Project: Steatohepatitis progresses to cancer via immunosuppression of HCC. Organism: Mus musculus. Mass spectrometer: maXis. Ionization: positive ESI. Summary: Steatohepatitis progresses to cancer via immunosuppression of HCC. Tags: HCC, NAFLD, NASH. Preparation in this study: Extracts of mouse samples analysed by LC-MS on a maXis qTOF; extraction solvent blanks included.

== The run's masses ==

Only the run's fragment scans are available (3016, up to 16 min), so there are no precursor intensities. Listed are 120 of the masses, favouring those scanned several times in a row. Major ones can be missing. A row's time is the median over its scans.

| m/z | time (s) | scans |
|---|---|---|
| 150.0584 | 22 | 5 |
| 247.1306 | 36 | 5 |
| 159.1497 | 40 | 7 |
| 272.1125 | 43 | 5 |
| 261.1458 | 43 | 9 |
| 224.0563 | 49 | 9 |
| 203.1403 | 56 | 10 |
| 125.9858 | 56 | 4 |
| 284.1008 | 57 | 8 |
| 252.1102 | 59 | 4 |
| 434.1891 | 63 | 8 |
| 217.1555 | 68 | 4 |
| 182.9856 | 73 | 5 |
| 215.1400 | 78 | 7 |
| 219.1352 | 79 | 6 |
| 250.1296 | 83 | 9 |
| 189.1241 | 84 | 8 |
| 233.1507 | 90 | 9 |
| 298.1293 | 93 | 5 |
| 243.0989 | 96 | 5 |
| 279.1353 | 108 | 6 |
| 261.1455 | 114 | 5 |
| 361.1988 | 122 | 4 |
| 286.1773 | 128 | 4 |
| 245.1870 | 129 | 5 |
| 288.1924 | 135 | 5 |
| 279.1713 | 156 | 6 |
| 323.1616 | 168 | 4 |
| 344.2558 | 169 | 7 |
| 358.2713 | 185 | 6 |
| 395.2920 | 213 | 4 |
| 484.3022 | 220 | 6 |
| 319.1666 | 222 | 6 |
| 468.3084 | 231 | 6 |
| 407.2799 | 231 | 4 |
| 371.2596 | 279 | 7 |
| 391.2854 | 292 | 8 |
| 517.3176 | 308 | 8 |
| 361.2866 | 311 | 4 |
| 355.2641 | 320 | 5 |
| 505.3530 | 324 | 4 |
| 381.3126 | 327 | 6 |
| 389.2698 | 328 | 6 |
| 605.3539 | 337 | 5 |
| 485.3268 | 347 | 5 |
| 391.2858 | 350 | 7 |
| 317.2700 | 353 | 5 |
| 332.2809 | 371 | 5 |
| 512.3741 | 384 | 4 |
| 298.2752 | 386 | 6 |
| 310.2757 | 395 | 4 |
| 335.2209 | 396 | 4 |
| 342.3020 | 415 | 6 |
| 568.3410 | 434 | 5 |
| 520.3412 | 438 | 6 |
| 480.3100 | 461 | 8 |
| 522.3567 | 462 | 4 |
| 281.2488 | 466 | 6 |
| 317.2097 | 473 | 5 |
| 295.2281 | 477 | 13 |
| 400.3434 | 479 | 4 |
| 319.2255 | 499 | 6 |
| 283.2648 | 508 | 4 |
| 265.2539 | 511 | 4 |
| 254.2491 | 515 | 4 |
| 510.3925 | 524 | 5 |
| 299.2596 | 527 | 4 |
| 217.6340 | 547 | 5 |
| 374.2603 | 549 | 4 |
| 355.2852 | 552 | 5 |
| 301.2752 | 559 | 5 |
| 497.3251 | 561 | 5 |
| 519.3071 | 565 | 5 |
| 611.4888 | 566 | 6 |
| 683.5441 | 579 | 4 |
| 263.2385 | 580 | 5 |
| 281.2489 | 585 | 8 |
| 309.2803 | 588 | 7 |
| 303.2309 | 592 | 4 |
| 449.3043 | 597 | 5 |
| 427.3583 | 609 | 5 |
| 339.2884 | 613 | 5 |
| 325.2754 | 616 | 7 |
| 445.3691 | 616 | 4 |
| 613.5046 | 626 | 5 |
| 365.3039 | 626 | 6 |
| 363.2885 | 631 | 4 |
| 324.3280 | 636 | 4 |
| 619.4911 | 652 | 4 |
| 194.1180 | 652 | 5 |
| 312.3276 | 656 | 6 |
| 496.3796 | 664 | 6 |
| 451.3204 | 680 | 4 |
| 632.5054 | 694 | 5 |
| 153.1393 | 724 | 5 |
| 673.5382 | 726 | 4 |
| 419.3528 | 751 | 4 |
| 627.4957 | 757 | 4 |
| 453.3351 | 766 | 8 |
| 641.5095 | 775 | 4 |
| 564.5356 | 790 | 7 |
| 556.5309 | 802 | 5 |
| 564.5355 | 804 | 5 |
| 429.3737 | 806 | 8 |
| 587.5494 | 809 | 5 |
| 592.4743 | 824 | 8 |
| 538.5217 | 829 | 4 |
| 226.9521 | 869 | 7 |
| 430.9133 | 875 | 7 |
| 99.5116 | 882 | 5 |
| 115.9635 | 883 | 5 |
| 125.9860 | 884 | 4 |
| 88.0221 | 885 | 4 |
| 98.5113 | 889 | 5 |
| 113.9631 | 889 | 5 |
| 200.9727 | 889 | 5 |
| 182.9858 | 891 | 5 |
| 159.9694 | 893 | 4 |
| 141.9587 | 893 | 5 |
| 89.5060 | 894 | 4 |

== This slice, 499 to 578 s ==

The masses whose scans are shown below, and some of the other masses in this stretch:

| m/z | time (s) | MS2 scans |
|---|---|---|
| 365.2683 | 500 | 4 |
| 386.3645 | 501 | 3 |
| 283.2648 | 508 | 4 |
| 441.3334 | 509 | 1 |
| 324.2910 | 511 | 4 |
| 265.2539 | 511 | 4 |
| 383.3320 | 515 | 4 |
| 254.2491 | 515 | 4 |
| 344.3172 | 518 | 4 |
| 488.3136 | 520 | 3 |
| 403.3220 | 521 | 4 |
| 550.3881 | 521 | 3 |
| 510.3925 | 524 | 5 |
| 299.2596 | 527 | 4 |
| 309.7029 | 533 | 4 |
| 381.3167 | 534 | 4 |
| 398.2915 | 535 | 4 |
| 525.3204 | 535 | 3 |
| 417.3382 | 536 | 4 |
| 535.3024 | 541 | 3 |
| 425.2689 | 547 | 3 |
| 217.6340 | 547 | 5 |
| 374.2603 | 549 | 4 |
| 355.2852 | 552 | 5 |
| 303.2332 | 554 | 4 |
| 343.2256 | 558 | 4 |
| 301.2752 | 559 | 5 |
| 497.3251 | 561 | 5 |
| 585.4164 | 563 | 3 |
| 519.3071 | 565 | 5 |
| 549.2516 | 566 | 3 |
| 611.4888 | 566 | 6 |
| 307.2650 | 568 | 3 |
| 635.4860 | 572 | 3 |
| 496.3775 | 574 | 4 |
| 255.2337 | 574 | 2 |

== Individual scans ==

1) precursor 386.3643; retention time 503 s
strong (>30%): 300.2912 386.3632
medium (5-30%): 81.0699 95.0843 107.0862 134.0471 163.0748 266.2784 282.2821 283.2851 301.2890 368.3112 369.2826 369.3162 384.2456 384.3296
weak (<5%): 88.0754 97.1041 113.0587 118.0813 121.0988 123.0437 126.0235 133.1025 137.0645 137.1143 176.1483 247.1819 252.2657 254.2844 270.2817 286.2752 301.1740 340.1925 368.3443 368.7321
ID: Ion formula C23H48NO3+; adduct and structure open. (p = 0.96).
Peak formulas, by exact mass:
- 386.3632: C23H48NO3+ (precursor)
- 301.2890: C22H37+
- 300.2912: C18H38NO2+ (C5H10O lost)
- 286.2752: C17H36NO2+
- 254.2844: C17H36N+
- 107.0862: C8H11+
- 88.0754: C4H10NO+
- 81.0699: C6H9+

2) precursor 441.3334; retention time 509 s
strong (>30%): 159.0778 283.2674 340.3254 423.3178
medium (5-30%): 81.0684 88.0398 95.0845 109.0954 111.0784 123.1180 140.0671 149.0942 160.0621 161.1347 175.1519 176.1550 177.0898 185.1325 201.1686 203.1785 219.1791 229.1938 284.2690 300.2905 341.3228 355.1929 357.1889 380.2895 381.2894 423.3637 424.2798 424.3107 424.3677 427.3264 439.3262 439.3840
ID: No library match. No formula scored well. Low-mass fragments fit 88.0398 C3H6NO2+.

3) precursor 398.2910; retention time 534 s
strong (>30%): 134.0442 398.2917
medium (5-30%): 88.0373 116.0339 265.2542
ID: C22H40NO5+; most likely C22H39NO5 as [M+H]+. No structure assigned. (p = 0.92). Class: Carboxylic acids and derivatives. This scan alone may not settle the call.
Peak formulas, by exact mass:
- 398.2917: C22H40NO5+ (precursor)
- 134.0442: C4H8NO4+
- 116.0339: C4H6NO3+

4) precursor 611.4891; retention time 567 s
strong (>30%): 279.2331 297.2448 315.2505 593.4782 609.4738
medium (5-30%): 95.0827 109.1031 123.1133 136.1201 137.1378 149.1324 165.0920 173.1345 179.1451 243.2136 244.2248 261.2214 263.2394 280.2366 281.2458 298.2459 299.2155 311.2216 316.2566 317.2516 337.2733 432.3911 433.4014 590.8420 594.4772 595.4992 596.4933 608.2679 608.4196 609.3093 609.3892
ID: Tentative composition C36H67O7+. This scan alone may not settle the call.

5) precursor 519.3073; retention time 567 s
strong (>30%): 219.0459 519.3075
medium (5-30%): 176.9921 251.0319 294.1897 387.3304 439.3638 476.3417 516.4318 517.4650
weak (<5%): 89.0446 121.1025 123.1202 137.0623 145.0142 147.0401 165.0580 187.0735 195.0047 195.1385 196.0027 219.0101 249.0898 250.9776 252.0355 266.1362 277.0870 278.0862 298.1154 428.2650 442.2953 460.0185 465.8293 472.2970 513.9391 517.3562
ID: Tentative composition C24H49NaO8P+. This scan alone may not settle the call.

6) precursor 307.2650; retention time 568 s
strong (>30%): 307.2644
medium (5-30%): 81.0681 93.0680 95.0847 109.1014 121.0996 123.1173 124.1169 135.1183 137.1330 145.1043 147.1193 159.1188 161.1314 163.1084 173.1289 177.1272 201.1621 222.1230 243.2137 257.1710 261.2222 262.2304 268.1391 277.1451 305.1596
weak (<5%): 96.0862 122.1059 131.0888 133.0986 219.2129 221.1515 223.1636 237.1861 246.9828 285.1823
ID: Ion formula C20H35O2+; adduct and structure open. This scan alone may not settle the call.

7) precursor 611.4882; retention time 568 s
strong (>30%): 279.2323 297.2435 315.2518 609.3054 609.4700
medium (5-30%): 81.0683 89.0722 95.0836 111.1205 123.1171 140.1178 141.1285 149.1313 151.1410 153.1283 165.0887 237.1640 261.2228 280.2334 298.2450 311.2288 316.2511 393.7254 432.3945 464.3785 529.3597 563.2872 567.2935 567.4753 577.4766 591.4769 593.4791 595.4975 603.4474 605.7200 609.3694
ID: Tentative composition C36H67O7+. This scan alone may not settle the call.

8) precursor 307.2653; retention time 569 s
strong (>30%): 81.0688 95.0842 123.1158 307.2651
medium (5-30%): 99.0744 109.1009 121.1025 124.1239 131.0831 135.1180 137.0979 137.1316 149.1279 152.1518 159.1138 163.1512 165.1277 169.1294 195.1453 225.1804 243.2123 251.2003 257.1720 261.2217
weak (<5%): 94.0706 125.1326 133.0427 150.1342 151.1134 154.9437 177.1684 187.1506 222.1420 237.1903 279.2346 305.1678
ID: Ion formula C20H35O2+; adduct and structure open. This scan alone may not settle the call.

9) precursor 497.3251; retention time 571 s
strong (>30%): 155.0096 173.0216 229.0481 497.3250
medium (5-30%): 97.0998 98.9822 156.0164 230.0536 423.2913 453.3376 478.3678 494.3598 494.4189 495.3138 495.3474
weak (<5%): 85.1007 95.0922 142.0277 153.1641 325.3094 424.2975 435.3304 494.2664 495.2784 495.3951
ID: Tentatively the lipid LPG O-18:1 (C24H49O8P, [M+H]+). This scan alone may not settle the call. (p = 0.51).
Peak formulas, by exact mass:
- 497.3250: C24H50O8P+ (precursor)
- 325.3094: C21H41O2+
- 229.0481: C6H14O7P+
- 173.0216: C3H10O6P+
- 155.0096: C3H8O5P+
- 153.1641: C11H21+
- 85.1007: C6H13+

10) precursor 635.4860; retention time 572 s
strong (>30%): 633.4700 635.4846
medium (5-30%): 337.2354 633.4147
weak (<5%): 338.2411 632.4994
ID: Tentative composition C36H68NaO7+. This scan alone may not settle the call.

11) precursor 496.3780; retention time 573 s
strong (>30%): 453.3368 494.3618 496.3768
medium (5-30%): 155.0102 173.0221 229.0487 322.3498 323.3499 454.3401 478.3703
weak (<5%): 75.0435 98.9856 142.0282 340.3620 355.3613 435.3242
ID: Tentative composition C25H55NO6P+. This scan alone may not settle the call.

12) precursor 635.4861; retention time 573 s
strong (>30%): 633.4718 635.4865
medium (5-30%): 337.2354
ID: Tentative composition C36H68NaO7+. This scan alone may not settle the call.

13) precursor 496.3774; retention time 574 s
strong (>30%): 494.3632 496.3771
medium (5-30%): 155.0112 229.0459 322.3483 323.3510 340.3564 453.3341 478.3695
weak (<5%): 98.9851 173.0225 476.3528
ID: Ion formula C25H55NO6P+; adduct and structure open.

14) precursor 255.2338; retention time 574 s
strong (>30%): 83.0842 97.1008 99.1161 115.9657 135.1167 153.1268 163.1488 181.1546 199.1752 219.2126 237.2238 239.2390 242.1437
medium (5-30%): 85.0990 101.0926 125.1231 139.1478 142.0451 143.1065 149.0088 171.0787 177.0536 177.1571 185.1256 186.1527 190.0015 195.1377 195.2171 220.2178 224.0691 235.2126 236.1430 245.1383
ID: Ion formula C16H31O2+; adduct and structure open. This scan alone may not settle the call. Much of the strong signal is not assigned to this ion.

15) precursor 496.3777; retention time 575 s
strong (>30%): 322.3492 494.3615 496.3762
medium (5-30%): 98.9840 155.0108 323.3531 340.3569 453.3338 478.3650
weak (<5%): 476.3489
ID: Ion formula C25H55NO6P+; adduct and structure open.

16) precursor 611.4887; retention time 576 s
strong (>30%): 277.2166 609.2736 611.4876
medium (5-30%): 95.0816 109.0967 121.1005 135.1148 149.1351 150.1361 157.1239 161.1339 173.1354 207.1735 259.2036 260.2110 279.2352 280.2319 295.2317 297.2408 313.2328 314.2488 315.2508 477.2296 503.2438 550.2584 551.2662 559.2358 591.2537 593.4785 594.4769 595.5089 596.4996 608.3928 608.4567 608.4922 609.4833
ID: Tentative composition C36H67O7+. This scan alone may not settle the call. Much of the strong signal is not assigned to this ion.

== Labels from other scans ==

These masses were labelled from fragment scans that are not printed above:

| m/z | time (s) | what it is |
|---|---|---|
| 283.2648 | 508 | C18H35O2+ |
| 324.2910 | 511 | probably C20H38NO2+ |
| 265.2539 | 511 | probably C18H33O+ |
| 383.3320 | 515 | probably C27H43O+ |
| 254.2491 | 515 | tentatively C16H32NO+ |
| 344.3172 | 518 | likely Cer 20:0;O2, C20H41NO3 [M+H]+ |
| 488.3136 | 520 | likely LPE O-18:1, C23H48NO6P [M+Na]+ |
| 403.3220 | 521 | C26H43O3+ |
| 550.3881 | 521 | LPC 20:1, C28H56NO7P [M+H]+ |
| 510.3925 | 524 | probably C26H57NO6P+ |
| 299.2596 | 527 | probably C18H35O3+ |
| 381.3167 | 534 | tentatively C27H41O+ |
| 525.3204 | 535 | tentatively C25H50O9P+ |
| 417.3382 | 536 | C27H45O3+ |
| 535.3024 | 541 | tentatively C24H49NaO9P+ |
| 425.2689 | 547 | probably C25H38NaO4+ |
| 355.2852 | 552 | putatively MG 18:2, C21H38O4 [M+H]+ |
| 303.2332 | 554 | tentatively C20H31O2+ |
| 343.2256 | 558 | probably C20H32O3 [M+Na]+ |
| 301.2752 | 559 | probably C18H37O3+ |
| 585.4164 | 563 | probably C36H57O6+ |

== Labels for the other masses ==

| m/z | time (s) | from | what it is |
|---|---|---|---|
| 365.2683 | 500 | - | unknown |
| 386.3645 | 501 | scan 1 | C23H48NO3+ |
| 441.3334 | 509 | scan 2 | unknown |
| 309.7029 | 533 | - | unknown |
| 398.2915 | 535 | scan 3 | probably C22H39NO5 [M+H]+ |
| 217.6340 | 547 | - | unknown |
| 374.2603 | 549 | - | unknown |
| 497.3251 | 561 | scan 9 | tentatively LPG O-18:1, C24H49O8P [M+H]+ |
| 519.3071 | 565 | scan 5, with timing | probably [M+Na]+ of the molecule that gives 497.3251 (tentatively LPG O-18:1) |
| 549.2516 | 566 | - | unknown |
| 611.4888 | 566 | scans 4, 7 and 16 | tentatively C36H67O7+ |
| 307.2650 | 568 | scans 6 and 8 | probably C20H35O2+ |
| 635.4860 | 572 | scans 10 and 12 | tentatively C36H68NaO7+ |
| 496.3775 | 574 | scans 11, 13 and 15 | tentatively C25H55NO6P+ |
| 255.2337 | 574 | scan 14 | probably C16H31O2+ (the spectrum may be mixed) |

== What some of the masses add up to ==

- At 561 s, 2 masses probably come from one molecule, tentatively LPG O-18:1 (C24H49O8P): 497.3251 [M+H]+ and 519.3071 [M+Na]+.